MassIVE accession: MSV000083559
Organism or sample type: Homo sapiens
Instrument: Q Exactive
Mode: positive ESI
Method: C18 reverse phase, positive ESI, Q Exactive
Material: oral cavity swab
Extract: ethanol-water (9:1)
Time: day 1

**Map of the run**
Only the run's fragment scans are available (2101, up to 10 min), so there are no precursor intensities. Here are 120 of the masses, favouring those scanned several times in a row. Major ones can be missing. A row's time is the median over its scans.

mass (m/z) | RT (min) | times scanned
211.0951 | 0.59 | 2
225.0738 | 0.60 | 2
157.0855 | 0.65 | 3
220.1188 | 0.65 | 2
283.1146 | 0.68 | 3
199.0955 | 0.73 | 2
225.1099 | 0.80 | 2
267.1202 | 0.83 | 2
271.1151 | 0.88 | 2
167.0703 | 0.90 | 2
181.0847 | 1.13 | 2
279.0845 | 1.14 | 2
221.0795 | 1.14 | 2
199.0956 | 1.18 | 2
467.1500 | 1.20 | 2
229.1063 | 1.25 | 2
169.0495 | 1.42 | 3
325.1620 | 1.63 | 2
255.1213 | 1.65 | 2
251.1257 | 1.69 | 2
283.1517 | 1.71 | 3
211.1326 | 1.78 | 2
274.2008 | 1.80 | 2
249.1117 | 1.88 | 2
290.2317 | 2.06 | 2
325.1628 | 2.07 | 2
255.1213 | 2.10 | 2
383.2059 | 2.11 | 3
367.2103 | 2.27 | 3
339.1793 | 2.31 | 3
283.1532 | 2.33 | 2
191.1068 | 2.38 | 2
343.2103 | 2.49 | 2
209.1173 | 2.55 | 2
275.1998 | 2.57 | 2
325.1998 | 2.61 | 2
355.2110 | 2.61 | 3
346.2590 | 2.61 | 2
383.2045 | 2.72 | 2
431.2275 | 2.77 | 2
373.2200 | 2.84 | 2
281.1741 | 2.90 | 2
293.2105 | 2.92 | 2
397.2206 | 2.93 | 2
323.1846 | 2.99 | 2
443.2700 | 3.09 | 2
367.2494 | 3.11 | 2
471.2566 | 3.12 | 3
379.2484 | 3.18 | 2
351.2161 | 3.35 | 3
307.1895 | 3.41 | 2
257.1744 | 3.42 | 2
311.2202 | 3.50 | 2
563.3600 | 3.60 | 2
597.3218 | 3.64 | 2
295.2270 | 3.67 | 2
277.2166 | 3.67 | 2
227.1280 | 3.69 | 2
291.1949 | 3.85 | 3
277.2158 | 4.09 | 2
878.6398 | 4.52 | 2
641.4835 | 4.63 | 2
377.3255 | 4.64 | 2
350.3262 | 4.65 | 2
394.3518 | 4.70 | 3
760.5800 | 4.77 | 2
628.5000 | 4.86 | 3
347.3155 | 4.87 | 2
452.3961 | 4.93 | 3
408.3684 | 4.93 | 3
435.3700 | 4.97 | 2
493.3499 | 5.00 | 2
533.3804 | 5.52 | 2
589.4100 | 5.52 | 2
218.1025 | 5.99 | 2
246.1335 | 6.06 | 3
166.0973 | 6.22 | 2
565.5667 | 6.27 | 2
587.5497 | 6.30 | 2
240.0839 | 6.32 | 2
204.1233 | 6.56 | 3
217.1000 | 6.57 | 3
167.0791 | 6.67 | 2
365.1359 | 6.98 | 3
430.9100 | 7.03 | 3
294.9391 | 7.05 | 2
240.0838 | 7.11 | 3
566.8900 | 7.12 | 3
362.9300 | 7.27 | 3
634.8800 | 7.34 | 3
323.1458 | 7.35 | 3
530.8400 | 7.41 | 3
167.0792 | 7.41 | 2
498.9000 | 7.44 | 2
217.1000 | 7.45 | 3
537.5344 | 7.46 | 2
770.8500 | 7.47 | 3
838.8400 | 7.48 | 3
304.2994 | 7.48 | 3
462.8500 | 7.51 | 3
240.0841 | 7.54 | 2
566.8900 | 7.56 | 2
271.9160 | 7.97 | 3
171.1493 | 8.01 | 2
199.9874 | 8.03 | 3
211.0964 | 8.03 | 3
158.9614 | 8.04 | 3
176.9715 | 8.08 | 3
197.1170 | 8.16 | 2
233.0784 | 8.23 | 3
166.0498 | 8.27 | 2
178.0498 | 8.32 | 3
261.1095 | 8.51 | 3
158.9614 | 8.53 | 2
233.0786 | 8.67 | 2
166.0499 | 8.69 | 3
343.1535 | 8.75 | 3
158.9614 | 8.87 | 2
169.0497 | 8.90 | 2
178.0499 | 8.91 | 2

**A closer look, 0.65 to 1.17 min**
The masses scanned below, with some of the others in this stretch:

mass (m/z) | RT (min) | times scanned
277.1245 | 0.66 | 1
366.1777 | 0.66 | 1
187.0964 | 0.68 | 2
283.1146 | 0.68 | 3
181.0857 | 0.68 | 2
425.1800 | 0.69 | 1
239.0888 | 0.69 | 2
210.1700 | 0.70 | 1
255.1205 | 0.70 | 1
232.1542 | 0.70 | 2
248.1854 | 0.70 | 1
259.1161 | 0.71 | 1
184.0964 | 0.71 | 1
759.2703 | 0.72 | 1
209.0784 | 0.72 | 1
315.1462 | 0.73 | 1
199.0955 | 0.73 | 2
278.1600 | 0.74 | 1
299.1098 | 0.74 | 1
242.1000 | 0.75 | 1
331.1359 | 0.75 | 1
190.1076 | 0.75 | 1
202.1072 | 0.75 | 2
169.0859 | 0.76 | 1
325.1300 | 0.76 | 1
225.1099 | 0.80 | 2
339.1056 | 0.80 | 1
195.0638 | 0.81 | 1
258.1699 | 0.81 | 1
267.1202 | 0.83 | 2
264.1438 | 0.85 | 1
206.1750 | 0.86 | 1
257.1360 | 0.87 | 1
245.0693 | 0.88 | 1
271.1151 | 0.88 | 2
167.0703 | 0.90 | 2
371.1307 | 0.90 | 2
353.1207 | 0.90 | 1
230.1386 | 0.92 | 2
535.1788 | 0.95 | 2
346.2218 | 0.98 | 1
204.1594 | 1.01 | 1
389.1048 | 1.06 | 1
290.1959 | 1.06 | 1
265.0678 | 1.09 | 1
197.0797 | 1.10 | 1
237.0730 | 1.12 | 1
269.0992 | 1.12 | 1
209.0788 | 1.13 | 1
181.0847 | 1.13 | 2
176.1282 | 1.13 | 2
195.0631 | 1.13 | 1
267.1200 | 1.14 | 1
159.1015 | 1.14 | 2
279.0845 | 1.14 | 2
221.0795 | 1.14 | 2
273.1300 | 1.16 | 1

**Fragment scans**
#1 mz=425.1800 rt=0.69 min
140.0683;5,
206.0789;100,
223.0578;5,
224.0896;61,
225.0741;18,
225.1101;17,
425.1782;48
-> Tentative composition C19H30NaO9+. Another ion of the same compound would help confirm this. (p = 0.72).
Peak assignments: 223.0578 C9H12NaO5+; 225.0741 C9H14NaO5+; 225.1101 C10H18NaO4+; 425.1782 C19H30NaO9+ (precursor)

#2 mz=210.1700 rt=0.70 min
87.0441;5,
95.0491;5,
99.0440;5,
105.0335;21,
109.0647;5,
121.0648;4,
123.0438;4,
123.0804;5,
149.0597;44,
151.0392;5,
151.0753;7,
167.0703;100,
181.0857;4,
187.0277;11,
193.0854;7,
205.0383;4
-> Tentative composition C9H24NO4+. This spectrum alone may not be enough to confirm it. Much of the strong signal is not assigned to this ion.

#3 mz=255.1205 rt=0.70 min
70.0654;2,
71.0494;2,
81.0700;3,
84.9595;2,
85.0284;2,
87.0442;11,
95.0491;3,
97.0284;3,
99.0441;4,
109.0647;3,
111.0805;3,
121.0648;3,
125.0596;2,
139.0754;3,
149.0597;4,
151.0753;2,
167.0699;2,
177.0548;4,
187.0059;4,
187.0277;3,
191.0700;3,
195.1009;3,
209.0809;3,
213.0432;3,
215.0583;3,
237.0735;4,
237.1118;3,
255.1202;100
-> Low-mass fragments fit 87.0442 C4H7O2+, 85.0284 C4H5O2+, 81.0700 C6H9+, 71.0494 C4H7O+, 70.0654 C4H8N+. Often a marker: 70.0654 (proline immonium); isomers are possible.

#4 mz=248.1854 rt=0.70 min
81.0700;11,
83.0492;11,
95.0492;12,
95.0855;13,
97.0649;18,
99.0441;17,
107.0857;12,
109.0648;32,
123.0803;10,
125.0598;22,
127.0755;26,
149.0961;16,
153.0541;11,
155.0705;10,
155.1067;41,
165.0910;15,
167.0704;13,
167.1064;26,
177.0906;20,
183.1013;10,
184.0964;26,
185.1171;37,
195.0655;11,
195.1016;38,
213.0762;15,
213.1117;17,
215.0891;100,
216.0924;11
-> Tentative composition C12H26NO4+. (p = 0.62).
Peak assignments: 81.0700 C6H9+; 83.0492 C5H7O+; 95.0492 C6H7O+; 95.0855 C7H11+; 97.0649 C6H9O+; 99.0441 C5H7O2+; 107.0857 C8H11+; 109.0648 C7H9O+; 125.0598 C7H9O2+; 127.0755 C7H11O2+; 155.1067 C9H15O2+; 167.1064 C10H15O2+; 185.1171 C10H17O3+

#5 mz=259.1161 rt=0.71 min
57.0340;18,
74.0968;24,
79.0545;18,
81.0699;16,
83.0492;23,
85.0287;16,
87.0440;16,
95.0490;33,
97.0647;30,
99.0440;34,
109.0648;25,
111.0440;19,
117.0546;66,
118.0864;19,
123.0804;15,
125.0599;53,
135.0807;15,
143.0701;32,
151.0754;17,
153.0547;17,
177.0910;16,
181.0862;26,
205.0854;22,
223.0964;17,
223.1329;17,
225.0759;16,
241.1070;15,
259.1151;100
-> Neutral losses: 2 H2O to 223.0964, 3 H2O to 205.0854, C6H10O5 to 97.0647. Low-mass fragments fit 125.0599 C7H9O2+, 118.0864 C5H12NO2+, 117.0546 C5H9O3+, 87.0440 C4H7O2+, 85.0287 C4H5O2+, 81.0699 C6H9+, 79.0545 C6H7+, 74.0968 C4H12N+, 57.0340 C3H5O+.

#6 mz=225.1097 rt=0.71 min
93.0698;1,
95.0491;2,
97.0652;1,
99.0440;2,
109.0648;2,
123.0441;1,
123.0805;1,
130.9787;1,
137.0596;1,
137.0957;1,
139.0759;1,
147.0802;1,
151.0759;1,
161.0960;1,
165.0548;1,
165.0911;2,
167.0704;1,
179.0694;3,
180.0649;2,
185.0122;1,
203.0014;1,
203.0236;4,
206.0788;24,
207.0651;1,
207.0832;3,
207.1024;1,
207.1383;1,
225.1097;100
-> Likely formula C10H18O4 ([M+Na]+, ion C10H18NaO4+).

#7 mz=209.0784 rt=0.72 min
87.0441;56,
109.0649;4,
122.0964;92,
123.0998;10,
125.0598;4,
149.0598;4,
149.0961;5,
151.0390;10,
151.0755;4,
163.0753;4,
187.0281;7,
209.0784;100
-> Composition C9H14NaO4+; not identified further. Another ion of the same compound would help confirm this.

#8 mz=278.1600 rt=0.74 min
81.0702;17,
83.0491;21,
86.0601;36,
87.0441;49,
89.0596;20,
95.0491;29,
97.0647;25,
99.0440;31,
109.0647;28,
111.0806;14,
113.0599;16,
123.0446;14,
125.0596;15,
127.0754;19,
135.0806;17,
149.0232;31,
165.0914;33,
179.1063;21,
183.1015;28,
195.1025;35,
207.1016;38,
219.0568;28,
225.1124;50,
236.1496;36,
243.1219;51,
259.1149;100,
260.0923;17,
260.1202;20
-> Composition C12H24NO6+; not identified further. A better scan would help confirm this. (p = 0.95).
Peak assignments: 81.0702 C6H9+; 83.0491 C5H7O+; 87.0441 C4H7O2+; 89.0596 C4H9O2+; 95.0491 C6H7O+; 97.0647 C6H9O+; 99.0440 C5H7O2+; 109.0647 C7H9O+; 111.0806 C7H11O+; 113.0599 C6H9O2+; 123.0446 C7H7O2+; 125.0596 C7H9O2+; 127.0754 C7H11O2+; 149.0232 C8H5O3+; 165.0914 C10H13O2+; 179.1063 C11H15O2+; 183.1015 C10H15O3+; 195.1025 C11H15O3+; 207.1016 C12H15O3+; 225.1124 C12H17O4+ (loss of 2 H2O + NH3); 236.1496 C10H22NO5+ (loss of C2H2O); 243.1219 C12H19O5+ (loss of H2O + NH3)

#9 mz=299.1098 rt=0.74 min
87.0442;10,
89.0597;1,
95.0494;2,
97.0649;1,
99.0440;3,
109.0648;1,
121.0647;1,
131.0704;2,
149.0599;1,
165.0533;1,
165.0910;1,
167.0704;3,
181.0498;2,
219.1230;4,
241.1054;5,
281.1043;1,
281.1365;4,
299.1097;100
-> Tentative composition C12H20NaO7+. A better scan would help confirm this. (p = 0.83).
Peak assignments: 87.0442 C4H7O2+; 89.0597 C4H9O2+; 95.0494 C6H7O+; 97.0649 C6H9O+; 99.0440 C5H7O2+; 109.0648 C7H9O+; 121.0647 C8H9O+; 131.0704 C6H11O3+; 149.0599 C9H9O2+; 165.0533 C7H10NaO3+; 165.0910 C10H13O2+; 167.0704 C9H11O3+; 181.0498 C9H9O4+; 219.1230 C10H19O5+ (loss of C2HNaO2); 241.1054 C10H18NaO5+ (loss of C2H2O2); 299.1097 C12H20NaO7+ (precursor)
Candidates for C12H20O7 [M+Na]+, with the chance of each: Triethyl citrate, CCOC(=O)CC(O)(CC(=O)OCC)C(=O)OCC 0.24; 3R-[3R-(3R-Hydroxybutyryloxy)-butyryloxy)buteric acid, CC(O)CC(=O)OC(C)CC(=O)OC(C)CC(=O)O 0.03; other 0.73

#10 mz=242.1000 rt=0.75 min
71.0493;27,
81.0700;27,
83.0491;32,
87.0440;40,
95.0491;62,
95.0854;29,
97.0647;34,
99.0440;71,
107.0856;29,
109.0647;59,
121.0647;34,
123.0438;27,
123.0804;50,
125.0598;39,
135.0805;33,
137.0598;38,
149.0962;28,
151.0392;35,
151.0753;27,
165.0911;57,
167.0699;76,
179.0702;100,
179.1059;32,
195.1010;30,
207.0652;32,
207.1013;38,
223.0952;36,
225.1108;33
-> Composition C9H17NNaO5+; not identified further. Another ion of the same compound would help confirm this. (p = 0.98).
Peak assignments: 71.0493 C4H7O+; 81.0700 C6H9+; 83.0491 C5H7O+; 87.0440 C4H7O2+; 95.0491 C6H7O+; 95.0854 C7H11+; 97.0647 C6H9O+; 99.0440 C5H7O2+; 107.0856 C8H11+; 109.0647 C7H9O+; 121.0647 C8H9O+; 123.0438 C7H7O2+; 125.0598 C7H9O2+; 137.0598 C8H9O2+; 151.0392 C8H7O3+; 151.0753 C9H11O2+; 167.0699 C9H11O3+

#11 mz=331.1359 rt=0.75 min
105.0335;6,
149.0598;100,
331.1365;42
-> Candidate ion formulas, none certain: C13H24NaO8+, score 0.35.

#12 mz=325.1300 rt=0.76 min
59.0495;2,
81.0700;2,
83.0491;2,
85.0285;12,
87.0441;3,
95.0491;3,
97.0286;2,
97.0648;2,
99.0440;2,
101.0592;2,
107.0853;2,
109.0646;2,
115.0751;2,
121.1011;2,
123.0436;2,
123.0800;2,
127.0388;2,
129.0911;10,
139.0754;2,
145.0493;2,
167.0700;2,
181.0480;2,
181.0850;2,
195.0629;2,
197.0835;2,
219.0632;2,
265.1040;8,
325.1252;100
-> Low-mass fragments fit 107.0853 C8H11+, 97.0286 C5H5O2+, 87.0441 C4H7O2+, 85.0285 C4H5O2+, 81.0700 C6H9+, 59.0495 C3H7O+.

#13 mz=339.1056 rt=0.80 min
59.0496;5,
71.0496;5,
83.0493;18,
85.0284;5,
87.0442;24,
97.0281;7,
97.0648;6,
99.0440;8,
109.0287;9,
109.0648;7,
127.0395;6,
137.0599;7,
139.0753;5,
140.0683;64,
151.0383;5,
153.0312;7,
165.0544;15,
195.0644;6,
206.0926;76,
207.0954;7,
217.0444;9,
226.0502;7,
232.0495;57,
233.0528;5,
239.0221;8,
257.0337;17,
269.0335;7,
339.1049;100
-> Low-mass fragments fit 127.0395 C6H7O3+, 109.0287 C6H5O2+, 87.0442 C4H7O2+, 85.0284 C4H5O2+, 83.0493 C5H7O+, 71.0496 C4H7O+, 59.0496 C3H7O+.

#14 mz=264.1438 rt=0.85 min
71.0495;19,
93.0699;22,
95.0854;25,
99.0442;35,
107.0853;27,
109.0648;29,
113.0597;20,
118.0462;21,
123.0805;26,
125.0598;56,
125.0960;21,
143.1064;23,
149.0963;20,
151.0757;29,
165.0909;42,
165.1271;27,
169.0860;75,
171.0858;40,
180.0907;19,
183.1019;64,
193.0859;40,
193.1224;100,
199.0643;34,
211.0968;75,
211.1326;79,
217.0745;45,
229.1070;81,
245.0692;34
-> Likely formula C11H18O6 ([M+NH4]+, ion C11H22NO6+). A better scan would help confirm this. (p = 0.90).
Peak assignments: 71.0495 C4H7O+; 93.0699 C7H9+; 95.0854 C7H11+; 99.0442 C5H7O2+; 107.0853 C8H11+; 109.0648 C7H9O+; 113.0597 C6H9O2+; 125.0598 C7H9O2+; 143.1064 C8H15O2+; 151.0757 C9H11O2+; 165.0909 C10H13O2+; 169.0860 C9H13O3+; 183.1019 C10H15O3+; 193.0859 C11H13O3+; 211.0968 C11H15O4+ (loss of 2 H2O + NH3); 229.1070 C11H17O5+ (loss of H2O + NH3)

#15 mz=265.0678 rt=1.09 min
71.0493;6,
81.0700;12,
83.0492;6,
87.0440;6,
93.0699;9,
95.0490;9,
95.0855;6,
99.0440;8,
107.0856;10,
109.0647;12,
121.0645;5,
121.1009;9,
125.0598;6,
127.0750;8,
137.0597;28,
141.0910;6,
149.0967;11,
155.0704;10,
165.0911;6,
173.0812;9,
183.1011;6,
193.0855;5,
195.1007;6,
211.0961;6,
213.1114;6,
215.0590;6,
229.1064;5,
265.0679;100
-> Likely formula C11H14O6 ([M+Na]+, ion C11H14NaO6+). (p = 0.77).
Peak assignments: 71.0493 C4H7O+; 81.0700 C6H9+; 83.0492 C5H7O+; 87.0440 C4H7O2+; 93.0699 C7H9+; 95.0490 C6H7O+; 95.0855 C7H11+; 99.0440 C5H7O2+; 107.0856 C8H11+; 109.0647 C7H9O+; 121.0645 C8H9O+; 125.0598 C7H9O2+; 127.0750 C7H11O2+; 137.0597 C8H9O2+; 141.0910 C8H13O2+; 155.0704 C8H11O3+; 173.0812 C8H13O4+ (loss of C3HNaO2); 265.0679 C11H14NaO6+ (precursor)

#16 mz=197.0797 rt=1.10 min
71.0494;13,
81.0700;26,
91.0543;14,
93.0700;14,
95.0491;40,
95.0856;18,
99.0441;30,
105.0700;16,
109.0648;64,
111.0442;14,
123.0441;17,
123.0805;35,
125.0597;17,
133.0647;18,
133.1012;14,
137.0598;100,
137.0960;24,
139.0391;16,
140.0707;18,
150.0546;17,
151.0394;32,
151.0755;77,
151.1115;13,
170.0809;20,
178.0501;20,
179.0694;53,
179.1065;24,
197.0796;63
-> Likely formula C8H14O4 ([M+Na]+, ion C8H14NaO4+). (p = 0.76).
Peak assignments: 71.0494 C4H7O+; 81.0700 C6H9+; 91.0543 C7H7+; 93.0700 C7H9+; 95.0491 C6H7O+; 95.0856 C7H11+; 99.0441 C5H7O2+ (loss of C3H7NaO2); 105.0700 C8H9+; 109.0648 C7H9O+; 111.0442 C6H7O2+; 123.0441 C7H7O2+; 125.0597 C7H9O2+; 137.0598 C8H9O2+; 197.0796 C8H14NaO4+ (precursor)

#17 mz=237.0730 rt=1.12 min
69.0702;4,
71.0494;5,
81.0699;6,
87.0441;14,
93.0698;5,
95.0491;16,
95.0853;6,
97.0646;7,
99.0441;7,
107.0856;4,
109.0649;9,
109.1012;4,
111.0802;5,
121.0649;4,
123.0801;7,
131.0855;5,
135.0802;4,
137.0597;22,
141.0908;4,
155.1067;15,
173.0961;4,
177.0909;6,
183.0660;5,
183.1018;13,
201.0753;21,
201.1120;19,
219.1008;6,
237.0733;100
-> Likely formula C10H14O5 ([M+Na]+, ion C10H14NaO5+). (p = 0.78).
Peak assignments: 69.0702 C5H9+; 71.0494 C4H7O+; 81.0699 C6H9+; 87.0441 C4H7O2+; 93.0698 C7H9+; 95.0491 C6H7O+; 95.0853 C7H11+; 97.0646 C6H9O+; 99.0441 C5H7O2+; 107.0856 C8H11+; 109.0649 C7H9O+; 109.1012 C8H13+; 111.0802 C7H11O+; 121.0649 C8H9O+; 137.0597 C8H9O2+; 141.0908 C8H13O2+ (loss of C2HNaO3); 183.0660 C9H11O4+ (loss of CH3NaO); 201.0753 C9H13O5+ (loss of CHNa); 237.0733 C10H14NaO5+ (precursor)

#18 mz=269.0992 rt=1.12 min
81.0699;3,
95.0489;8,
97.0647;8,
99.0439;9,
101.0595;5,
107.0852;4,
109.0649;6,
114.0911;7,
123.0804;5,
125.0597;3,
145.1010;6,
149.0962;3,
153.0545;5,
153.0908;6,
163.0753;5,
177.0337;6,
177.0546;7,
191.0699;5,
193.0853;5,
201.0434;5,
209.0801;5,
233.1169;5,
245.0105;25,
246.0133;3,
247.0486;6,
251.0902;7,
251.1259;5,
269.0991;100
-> Tentative composition C11H18NaO6+. Another ion of the same compound would help confirm this. (p = 0.76).
Peak assignments: 81.0699 C6H9+; 95.0489 C6H7O+; 97.0647 C6H9O+; 99.0439 C5H7O2+; 101.0595 C5H9O2+; 107.0852 C8H11+; 109.0649 C7H9O+; 125.0597 C7H9O2+; 153.0545 C8H9O3+; 153.0908 C9H13O2+; 163.0753 C10H11O2+; 177.0546 C10H9O3+; 191.0699 C11H11O3+; 193.0853 C11H13O3+; 209.0801 C11H13O4+; 251.0902 C11H16NaO5+ (loss of H2O); 269.0991 C11H18NaO6+ (precursor)

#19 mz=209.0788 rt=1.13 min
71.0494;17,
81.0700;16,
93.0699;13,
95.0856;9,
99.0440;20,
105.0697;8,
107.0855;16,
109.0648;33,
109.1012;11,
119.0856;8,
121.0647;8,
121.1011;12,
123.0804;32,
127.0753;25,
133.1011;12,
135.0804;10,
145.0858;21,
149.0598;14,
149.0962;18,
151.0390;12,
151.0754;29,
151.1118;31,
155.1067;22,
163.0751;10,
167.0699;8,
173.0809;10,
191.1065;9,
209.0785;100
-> Likely formula C9H14O4 ([M+Na]+, ion C9H14NaO4+). Another ion of the same compound would help confirm this. (p = 0.71).
Peak assignments: 71.0494 C4H7O+; 81.0700 C6H9+; 93.0699 C7H9+; 95.0856 C7H11+; 99.0440 C5H7O2+; 105.0697 C8H9+; 107.0855 C8H11+; 109.0648 C7H9O+; 121.0647 C8H9O+; 127.0753 C7H11O2+ (loss of C2H3NaO2); 145.0858 C7H13O3+ (loss of C2HNaO); 149.0598 C9H9O2+; 151.0754 C9H11O2+; 167.0699 C9H11O3+; 173.0809 C8H13O4+ (loss of CHNa); 209.0785 C9H14NaO4+ (precursor)

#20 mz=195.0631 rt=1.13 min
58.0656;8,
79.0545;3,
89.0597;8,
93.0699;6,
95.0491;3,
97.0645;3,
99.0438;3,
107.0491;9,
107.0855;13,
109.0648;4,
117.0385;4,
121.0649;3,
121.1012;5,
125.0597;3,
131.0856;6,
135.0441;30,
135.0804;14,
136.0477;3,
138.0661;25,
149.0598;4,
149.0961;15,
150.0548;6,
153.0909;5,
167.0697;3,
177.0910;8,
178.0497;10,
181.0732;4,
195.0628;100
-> Tentative composition C8H12NaO4+. A better scan would help confirm this. (p = 0.77).
Peak assignments: 79.0545 C6H7+; 89.0597 C4H9O2+; 93.0699 C7H9+; 95.0491 C6H7O+; 97.0645 C6H9O+ (loss of C2H3NaO3); 99.0438 C5H7O2+ (loss of C3H5NaO2); 107.0491 C7H7O+; 109.0648 C7H9O+ (loss of CH3NaO3); 121.0649 C8H9O+; 125.0597 C7H9O2+ (loss of CH3NaO2); 135.0441 C8H7O2+; 195.0628 C8H12NaO4+ (precursor)

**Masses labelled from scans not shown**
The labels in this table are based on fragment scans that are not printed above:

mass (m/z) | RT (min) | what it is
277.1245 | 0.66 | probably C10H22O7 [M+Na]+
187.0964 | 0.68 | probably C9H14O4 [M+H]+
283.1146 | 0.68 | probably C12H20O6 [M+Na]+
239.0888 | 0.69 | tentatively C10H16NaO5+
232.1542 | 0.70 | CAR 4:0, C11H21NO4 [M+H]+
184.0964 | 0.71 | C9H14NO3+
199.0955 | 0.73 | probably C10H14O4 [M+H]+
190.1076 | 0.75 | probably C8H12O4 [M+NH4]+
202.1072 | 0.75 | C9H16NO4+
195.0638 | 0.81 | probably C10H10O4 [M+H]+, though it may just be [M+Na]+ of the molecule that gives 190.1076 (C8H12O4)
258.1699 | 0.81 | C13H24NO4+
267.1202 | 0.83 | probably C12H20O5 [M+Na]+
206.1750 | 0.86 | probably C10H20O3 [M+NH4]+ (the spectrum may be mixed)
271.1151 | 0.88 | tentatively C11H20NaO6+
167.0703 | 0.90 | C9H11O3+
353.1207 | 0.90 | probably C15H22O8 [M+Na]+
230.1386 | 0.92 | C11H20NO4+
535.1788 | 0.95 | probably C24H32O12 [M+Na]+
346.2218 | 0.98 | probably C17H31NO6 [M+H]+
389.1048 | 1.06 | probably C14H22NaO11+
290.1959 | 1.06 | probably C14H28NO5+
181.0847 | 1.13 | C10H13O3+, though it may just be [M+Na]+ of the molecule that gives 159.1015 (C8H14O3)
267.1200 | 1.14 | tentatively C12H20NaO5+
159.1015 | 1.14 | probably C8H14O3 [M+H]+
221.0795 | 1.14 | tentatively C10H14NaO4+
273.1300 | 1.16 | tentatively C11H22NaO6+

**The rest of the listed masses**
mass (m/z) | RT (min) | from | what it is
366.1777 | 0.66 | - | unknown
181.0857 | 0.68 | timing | probably [M+H-H2O]+ of the molecule that gives 199.0955 (C10H14O4)
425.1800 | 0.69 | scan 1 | tentatively C19H30NaO9+
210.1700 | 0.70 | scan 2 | tentatively C9H24NO4+ (the spectrum may be mixed)
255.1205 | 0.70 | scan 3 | unknown
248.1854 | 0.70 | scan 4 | tentatively C12H26NO4+
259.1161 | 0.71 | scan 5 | unknown
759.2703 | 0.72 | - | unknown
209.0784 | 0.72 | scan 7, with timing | probably [M+Na]+ of the molecule that gives 187.0964 (C9H14O4)
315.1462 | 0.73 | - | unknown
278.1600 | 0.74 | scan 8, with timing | probably [M+NH4]+ of the molecule that gives 283.1146 (C12H20O6)
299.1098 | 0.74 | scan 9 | tentatively C12H20NaO7+
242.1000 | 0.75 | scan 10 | probably C9H17NNaO5+
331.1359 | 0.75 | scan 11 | unknown
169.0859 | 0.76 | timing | probably [M+H-H2O]+ of the molecule that gives 187.0964 (C9H14O4)
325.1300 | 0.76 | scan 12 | unknown
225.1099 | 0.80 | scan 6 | probably C10H18O4 [M+Na]+
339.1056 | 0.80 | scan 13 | unknown
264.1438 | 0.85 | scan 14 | probably C11H18O6 [M+NH4]+
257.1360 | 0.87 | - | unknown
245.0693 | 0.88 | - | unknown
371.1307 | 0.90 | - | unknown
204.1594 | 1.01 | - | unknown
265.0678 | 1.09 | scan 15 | probably C11H14O6 [M+Na]+
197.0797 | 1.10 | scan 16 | probably C8H14O4 [M+Na]+
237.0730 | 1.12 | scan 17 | probably C10H14O5 [M+Na]+
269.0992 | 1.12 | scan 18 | tentatively C11H18NaO6+
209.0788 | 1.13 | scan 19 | probably C9H14O4 [M+Na]+
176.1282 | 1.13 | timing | probably [M+NH4]+ of the molecule that gives 159.1015 (C8H14O3)
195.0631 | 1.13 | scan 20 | tentatively C8H12NaO4+
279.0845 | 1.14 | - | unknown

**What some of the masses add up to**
- At 0.68 min, 3 masses probably come from one molecule, C9H14O4: 187.0964 [M+H]+, 209.0784 [M+Na]+ and 169.0859 [M+H-H2O]+.
- At 0.68 min, 2 masses probably come from one molecule, C12H20O6: 283.1146 [M+Na]+ and 278.1600 [M+NH4]+.
- At 0.73 min, 2 masses probably come from one molecule, C10H14O4: 199.0955 [M+H]+ and 181.0857 [M+H-H2O]+.
- At 1.14 min, 2 masses probably come from one molecule, C8H14O3: 159.1015 [M+H]+ and 176.1282 [M+NH4]+.